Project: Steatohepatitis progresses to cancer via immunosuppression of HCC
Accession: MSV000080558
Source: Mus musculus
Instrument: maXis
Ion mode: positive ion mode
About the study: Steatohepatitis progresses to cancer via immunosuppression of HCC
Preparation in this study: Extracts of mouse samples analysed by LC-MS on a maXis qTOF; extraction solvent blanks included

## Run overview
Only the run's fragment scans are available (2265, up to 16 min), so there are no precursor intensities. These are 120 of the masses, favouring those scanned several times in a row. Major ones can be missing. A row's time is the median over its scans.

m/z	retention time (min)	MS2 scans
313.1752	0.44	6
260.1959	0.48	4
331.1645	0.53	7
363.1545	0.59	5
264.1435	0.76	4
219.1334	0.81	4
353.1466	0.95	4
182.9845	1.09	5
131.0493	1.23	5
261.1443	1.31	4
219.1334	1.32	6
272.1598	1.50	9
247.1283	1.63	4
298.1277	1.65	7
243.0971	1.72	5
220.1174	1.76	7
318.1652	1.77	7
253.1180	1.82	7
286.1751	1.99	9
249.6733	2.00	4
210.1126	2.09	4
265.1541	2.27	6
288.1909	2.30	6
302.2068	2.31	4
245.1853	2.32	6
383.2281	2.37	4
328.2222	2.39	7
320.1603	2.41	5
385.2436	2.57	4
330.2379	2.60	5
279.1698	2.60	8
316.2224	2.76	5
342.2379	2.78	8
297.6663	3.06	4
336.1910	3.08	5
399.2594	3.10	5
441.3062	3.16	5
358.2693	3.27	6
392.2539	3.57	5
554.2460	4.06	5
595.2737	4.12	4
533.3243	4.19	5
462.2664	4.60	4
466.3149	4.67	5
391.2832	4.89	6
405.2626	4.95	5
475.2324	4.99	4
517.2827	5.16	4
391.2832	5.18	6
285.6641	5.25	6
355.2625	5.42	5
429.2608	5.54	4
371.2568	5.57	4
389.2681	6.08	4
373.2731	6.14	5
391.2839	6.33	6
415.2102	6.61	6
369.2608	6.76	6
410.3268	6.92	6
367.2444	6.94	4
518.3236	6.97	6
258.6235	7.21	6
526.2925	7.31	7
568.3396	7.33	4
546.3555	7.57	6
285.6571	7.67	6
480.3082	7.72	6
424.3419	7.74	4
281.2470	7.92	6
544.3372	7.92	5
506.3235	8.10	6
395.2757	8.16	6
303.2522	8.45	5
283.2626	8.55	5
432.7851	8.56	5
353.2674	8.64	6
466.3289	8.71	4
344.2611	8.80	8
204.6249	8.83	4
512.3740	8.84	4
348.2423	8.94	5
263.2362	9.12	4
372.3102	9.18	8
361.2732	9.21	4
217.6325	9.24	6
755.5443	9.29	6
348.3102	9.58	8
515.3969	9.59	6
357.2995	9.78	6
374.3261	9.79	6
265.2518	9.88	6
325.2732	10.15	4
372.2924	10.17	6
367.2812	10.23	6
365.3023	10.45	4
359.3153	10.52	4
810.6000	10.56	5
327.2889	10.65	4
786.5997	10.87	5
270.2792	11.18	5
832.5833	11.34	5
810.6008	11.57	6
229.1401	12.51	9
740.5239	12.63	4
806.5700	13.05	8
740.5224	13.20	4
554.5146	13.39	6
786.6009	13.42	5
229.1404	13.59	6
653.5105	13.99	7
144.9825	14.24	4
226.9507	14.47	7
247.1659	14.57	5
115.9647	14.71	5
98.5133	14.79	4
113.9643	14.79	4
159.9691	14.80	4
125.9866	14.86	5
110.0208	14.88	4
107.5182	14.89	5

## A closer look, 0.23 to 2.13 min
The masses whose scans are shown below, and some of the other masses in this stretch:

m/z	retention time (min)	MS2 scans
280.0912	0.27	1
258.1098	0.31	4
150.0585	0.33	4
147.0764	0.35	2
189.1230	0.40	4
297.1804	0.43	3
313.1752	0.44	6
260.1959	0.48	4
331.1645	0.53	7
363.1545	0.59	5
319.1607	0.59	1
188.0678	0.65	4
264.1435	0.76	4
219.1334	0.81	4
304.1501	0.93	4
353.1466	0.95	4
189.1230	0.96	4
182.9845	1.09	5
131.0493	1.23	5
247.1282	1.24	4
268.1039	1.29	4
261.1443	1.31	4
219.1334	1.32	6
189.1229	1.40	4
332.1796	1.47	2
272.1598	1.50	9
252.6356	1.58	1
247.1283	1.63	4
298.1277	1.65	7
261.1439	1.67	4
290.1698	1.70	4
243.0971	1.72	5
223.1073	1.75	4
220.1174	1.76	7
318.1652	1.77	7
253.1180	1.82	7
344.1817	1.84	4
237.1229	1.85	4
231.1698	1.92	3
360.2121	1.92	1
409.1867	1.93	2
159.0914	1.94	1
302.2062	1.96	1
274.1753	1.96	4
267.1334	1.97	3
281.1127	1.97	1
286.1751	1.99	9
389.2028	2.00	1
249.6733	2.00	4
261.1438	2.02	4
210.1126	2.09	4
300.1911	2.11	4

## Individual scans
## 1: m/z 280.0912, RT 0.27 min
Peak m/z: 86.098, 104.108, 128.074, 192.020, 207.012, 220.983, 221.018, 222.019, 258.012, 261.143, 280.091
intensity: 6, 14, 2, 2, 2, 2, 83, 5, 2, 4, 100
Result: [M+Na]+ of C8H20NO6P, probably Glycero-3-phosphocholine, C[N+](C)(C)CCOP(=O)([O-])OCC(O)CO. Likely class: Glycerophospholipids.
Possible structures for C8H20NO6P [M+Na]+ (probability): Glycero-3-phosphocholine, C[N+](C)(C)CCOP(=O)([O-])OCC(O)CO, p=81%; beta-glycerylphosphocholine, C[N+](C)(C)CCOP(=O)([O-])OC(CO)CO, p=7%; other, p=12%
Peaks: m/z 104.108 C5H14NO+ choline; m/z 221.018 C5H11NaO6P+ loss of C3H9N; m/z 280.091 precursor

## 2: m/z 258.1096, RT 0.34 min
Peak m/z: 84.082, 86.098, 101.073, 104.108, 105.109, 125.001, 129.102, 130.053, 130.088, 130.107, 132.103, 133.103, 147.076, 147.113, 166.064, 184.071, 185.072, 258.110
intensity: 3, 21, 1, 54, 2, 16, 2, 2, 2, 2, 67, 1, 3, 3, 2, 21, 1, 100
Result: Comes out with scan 1, and together they fit one molecule, C8H20NO6P, as [M+Na]+ there and [M+H]+ here. So this ion is probably C8H21NO6P+.
Peaks: m/z 104.108 C5H14NO+; m/z 125.001 C2H6O4P+; m/z 132.103 C6H14NO2+; m/z 258.110 precursor

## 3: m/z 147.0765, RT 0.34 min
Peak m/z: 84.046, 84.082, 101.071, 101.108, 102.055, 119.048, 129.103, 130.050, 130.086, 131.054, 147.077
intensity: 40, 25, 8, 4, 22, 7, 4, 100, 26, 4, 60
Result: The ion is C5H11N2O3+. May be an in-source fragment.
Peaks: m/z 101.071 C4H9N2O+ loss of CH2O2; m/z 102.055 C4H8NO2+ loss of CH3NO; m/z 130.050 C5H8NO3+ loss of NH3; m/z 147.077 precursor

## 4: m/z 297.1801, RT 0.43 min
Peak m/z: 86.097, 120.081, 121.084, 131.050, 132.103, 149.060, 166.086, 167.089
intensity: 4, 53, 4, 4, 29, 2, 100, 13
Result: The ion is C15H25N2O4+. Likely class: Carboxylic acids and derivatives.
Peaks: m/z 86.097 C5H12N+; m/z 120.081 C8H10N+; m/z 166.086 C9H12NO2+

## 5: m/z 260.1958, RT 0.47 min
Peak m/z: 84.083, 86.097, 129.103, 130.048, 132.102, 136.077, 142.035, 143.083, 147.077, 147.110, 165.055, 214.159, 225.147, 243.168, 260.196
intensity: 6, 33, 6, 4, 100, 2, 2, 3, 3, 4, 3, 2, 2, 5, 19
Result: C12H26N3O3+; most likely C12H25N3O3 as [M+H]+. No structure assigned. Likely class: Carboxylic acids and derivatives.
Peaks: m/z 86.097 C5H12N+; m/z 129.103 C6H13N2O+; m/z 132.102 C6H14NO2+; m/z 260.196 precursor

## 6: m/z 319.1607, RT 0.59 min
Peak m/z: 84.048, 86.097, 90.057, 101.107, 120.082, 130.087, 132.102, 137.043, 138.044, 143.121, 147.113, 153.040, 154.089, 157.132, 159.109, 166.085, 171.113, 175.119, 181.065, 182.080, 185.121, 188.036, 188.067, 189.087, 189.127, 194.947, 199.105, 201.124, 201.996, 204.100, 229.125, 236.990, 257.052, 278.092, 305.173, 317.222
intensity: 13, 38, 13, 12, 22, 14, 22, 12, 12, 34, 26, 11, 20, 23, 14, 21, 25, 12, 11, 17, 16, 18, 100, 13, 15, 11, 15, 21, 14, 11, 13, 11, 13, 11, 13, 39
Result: Ion formula probably C15H24N2NaO4+. Another ion of the same compound would help confirm this.

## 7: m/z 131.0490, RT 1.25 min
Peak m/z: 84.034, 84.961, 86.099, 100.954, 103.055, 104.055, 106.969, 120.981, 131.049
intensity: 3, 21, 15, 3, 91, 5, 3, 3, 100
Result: The ion is C9H7O+.
Peaks: m/z 103.055 C8H7+ loss of CO; m/z 131.049 precursor

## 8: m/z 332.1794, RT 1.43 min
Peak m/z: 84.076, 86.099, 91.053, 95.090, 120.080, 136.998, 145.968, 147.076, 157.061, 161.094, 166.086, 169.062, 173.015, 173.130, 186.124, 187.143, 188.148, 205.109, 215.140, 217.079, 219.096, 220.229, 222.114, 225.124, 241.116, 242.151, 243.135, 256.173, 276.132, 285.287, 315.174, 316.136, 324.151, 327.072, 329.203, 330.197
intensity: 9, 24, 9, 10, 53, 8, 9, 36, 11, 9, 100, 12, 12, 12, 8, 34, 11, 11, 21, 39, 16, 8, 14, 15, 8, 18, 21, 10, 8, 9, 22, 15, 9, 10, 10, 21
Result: Small ions: 147.076 C5H11N2O3+, 120.080 C8H10N+. Formula: undetermined. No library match.

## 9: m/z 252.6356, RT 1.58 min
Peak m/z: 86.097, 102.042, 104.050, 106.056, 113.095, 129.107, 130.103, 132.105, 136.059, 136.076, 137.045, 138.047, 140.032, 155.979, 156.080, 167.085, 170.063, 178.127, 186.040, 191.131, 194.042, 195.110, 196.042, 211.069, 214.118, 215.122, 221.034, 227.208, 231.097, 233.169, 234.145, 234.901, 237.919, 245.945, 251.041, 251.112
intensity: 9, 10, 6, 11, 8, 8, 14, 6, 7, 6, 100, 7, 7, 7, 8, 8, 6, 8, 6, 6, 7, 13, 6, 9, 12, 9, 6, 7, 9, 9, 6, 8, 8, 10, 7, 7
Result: Formula: undetermined. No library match.

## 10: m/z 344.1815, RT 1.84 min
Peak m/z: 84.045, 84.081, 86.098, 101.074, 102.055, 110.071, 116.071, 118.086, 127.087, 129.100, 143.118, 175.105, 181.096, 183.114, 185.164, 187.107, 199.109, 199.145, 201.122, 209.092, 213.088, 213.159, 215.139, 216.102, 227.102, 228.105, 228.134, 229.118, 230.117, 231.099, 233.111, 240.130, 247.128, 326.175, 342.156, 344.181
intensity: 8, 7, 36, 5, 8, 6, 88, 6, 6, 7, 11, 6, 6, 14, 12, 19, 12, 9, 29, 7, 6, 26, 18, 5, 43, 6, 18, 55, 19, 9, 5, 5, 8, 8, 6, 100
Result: C15H26N3O6+; most likely C15H25N3O6 as [M+H]+. No structure assigned.
Peaks: m/z 84.045 C4H6NO+; m/z 84.081 C5H10N+; m/z 102.055 C4H8NO2+; m/z 110.071 C5H8N3+; m/z 116.071 C5H10NO2+; m/z 118.086 C5H12NO2+; m/z 127.087 C6H11N2O+; m/z 143.118 C7H15N2O+; m/z 183.114 C9H15N2O2+; m/z 185.164 C10H21N2O+; m/z 199.109 C9H15N2O3+; m/z 199.145 C10H19N2O2+; m/z 209.092 C10H13N2O3+; m/z 213.088 C9H13N2O4+; m/z 215.139 C10H19N2O3+; m/z 216.102 C13H14NO2+; m/z 227.102 C10H15N2O4+; m/z 228.134 C10H18N3O3+; m/z 229.118 C10H17N2O4+; m/z 344.181 precursor

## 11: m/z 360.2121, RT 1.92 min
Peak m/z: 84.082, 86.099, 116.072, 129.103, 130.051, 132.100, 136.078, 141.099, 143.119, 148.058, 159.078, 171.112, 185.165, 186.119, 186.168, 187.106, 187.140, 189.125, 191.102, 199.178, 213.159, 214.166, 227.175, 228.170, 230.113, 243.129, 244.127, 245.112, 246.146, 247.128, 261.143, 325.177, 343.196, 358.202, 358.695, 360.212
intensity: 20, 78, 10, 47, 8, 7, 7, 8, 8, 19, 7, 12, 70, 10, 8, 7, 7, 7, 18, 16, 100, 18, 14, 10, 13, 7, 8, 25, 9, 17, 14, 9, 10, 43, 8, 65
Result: C16H30N3O6+; most likely C16H29N3O6 as [M+H]+. No structure assigned.

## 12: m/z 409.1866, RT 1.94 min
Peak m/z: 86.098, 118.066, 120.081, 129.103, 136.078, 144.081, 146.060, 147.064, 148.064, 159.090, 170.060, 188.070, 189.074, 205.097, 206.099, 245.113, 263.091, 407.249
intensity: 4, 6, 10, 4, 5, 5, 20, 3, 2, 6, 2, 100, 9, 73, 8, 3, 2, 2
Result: The ion is C22H25N4O4+. Likely class: Indoles and derivatives.
Peaks: m/z 118.066 C8H8N+; m/z 120.081 C8H10N+; m/z 144.081 C10H10N+; m/z 146.060 C9H8NO+; m/z 188.070 C11H10NO2+; m/z 205.097 C11H13N2O2+

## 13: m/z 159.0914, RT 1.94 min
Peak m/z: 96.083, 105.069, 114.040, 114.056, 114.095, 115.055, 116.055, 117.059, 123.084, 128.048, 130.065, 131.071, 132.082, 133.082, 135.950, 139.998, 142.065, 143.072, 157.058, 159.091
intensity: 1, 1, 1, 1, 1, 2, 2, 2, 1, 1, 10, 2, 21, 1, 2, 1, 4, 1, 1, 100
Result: The ion is C10H11N2+. This scan alone may not settle the call.
Possible structures (probability): 1,2,3,4-tetrahydropyrrolo[2,3-b]indole, c1ccc2c3c([nH]c2c1)NCC3 as [M+H]+, p=17%; 2-amino-1-(1H-indol-3-yl)ethanol, NCC(O)c1c[nH]c2ccccc12 as [M+H-H2O]+, p=3%; other, p=80%
Peaks: m/z 115.055 C9H7+ loss of CH4N2; m/z 130.065 C9H8N+ loss of CH3N; m/z 132.082 C9H10N+ loss of HCN; m/z 142.065 C10H8N+ loss of NH3; m/z 159.091 precursor

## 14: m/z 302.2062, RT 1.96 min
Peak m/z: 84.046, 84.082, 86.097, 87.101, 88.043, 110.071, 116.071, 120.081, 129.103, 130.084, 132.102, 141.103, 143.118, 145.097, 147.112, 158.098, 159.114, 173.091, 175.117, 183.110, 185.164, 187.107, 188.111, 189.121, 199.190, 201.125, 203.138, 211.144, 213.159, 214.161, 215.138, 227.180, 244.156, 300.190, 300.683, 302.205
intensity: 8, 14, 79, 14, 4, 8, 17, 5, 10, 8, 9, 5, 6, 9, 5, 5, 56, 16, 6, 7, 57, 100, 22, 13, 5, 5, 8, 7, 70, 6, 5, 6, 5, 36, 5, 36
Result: Ion formula probably C14H28N3O4+. This scan alone may not settle the call.
Possible structures for C14H27N3O4 [M+H]+ (probability): Ala-Leu-Val, CC(C)CC(NC(=O)C(C)N)C(=O)NC(C(=O)O)C(C)C, p=11%; Ala-Ile-Val, CCC(C)C(NC(=O)C(C)N)C(=O)NC(C(=O)O)C(C)C, p=6%; other, p=83%
Peaks: m/z 86.097 C5H12N+; m/z 110.071 C5H8N3+; m/z 116.071 C5H10NO2+; m/z 120.081 C8H10N+; m/z 129.103 C6H13N2O+; m/z 132.102 C6H14NO2+; m/z 141.103 C7H13N2O+; m/z 143.118 C7H15N2O+; m/z 145.097 C6H13N2O2+; m/z 159.114 C7H15N2O2+; m/z 185.164 C10H21N2O+; m/z 187.107 C8H15N2O3+; m/z 211.144 C11H19N2O2+ loss of C3H9NO2; m/z 302.205 precursor

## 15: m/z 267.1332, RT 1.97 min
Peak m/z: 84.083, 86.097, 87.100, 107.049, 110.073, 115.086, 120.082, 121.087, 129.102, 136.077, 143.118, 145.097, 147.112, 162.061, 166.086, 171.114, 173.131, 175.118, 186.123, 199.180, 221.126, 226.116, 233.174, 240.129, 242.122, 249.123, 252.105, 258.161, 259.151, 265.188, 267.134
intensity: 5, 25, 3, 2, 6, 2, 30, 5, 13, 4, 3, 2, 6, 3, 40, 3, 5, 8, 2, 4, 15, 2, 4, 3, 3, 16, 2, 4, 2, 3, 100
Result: [M+H]+ of C13H18N2O4; a weak lead is H-Thr-Phe-OH, CC(O)C(N)C(=O)NC(Cc1ccccc1)C(=O)O or something close to it. This scan alone may not settle the call.
Possible structures for C13H18N2O4 [M+H]+ (probability): H-Thr-Phe-OH, CC(O)C(N)C(=O)NC(Cc1ccccc1)C(=O)O, p=23%; other, p=77%
Peaks: m/z 86.097 C5H12N+; m/z 107.049 C7H7O+; m/z 115.086 C5H11N2O+; m/z 120.082 C8H10N+; m/z 129.102 C6H13N2O+; m/z 143.118 C7H15N2O+; m/z 145.097 C6H13N2O2+; m/z 147.112 C6H15N2O2+; m/z 166.086 C9H12NO2+; m/z 249.123 C13H17N2O3+ loss of H2O; m/z 267.134 precursor

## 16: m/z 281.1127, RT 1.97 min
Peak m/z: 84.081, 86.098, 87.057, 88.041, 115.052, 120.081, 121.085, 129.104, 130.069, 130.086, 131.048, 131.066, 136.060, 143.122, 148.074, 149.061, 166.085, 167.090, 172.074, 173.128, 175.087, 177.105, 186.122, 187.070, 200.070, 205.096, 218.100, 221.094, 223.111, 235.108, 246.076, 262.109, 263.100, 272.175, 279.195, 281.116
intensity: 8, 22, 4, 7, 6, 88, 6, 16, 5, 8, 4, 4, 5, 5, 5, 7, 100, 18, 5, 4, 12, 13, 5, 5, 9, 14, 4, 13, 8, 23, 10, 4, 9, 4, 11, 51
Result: Losses from the precursor: H2O + NH3 to 246.076, CH2O2 to 235.108. Small ions: 120.081 C8H10N+, 84.081 C5H10N+. Formula: undetermined. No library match.

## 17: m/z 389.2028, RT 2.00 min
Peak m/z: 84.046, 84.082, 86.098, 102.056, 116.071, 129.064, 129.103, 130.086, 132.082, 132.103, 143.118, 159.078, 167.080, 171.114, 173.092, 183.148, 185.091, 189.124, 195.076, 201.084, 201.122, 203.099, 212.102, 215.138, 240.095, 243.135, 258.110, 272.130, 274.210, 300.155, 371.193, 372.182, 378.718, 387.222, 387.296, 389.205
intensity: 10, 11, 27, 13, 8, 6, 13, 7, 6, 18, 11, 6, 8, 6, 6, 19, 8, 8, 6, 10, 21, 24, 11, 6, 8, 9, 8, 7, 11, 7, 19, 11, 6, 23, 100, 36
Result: The ion is C16H29N4O7+. This scan alone may not settle the call.

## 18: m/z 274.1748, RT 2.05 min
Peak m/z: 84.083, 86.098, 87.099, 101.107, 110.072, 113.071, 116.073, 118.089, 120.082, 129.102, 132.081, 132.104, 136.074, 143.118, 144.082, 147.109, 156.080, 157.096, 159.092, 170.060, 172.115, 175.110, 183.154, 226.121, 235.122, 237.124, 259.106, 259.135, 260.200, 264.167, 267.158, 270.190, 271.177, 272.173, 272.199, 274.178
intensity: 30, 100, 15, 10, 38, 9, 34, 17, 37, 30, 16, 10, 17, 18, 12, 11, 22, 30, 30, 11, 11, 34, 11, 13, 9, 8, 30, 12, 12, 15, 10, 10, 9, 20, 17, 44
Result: Ion formula probably C12H24N3O4+. This scan alone may not settle the call.

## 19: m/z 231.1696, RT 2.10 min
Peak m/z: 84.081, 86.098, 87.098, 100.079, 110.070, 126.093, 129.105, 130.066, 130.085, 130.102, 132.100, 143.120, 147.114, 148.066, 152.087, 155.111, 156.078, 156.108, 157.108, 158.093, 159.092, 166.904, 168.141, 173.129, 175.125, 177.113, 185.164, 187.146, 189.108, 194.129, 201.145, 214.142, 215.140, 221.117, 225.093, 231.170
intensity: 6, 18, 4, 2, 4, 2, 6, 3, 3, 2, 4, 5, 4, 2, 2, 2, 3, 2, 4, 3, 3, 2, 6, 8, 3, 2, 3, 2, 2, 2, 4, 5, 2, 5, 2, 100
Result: Ion formula probably C11H23N2O3+.

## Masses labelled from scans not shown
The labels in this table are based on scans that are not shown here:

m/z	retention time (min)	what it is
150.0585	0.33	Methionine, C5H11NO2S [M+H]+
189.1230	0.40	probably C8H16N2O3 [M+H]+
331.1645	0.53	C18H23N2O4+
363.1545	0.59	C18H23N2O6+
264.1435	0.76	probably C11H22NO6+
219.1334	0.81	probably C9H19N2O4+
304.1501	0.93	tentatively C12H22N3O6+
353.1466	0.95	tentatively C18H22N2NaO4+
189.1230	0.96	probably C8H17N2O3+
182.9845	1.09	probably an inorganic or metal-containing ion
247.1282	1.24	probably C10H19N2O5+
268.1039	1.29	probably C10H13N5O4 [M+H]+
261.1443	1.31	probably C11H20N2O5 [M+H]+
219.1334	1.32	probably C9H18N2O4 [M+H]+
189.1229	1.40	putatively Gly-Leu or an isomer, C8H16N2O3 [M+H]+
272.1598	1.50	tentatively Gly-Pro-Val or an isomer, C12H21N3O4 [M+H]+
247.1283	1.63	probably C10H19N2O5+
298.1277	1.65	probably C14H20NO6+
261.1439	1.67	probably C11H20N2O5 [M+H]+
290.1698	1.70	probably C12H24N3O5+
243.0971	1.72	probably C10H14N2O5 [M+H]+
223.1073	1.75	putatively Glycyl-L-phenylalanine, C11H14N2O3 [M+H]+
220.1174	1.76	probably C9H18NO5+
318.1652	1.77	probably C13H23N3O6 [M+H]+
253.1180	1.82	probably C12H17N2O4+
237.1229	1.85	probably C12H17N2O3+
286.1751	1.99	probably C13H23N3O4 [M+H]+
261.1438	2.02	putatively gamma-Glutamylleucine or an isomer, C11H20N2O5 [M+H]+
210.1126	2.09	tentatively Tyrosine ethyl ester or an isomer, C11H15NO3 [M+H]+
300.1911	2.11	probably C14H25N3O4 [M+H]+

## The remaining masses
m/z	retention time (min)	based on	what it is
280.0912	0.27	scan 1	likely Glycero-3-phosphocholine, C8H20NO6P [M+Na]+
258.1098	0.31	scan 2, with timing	probably [M+H]+ of the molecule that gives 280.0912 (likely Glycero-3-phosphocholine)
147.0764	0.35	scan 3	probably C5H11N2O3+
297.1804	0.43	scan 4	C15H25N2O4+
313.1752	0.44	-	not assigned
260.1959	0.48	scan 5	probably C12H25N3O3 [M+H]+
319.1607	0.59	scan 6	tentatively C15H24N2NaO4+
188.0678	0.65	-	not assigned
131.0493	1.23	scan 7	C9H7O+
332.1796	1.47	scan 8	not assigned
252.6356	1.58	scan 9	not assigned
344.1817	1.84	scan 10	probably C15H25N3O6 [M+H]+
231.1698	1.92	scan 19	tentatively C11H23N2O3+
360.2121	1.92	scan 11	probably C16H29N3O6 [M+H]+
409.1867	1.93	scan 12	C22H25N4O4+
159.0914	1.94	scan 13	probably C10H11N2+
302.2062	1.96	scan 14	tentatively C14H28N3O4+
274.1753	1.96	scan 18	tentatively C12H24N3O4+
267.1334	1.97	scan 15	tentatively H-Thr-Phe-OH or an isomer, C13H18N2O4 [M+H]+
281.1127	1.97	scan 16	not assigned
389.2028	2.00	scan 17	probably C16H29N4O7+
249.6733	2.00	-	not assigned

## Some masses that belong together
- At 0.27 min, 2 masses probably come from one molecule, likely Glycero-3-phosphocholine (C8H20NO6P): 280.0912 [M+Na]+ and 258.1098 [M+H]+.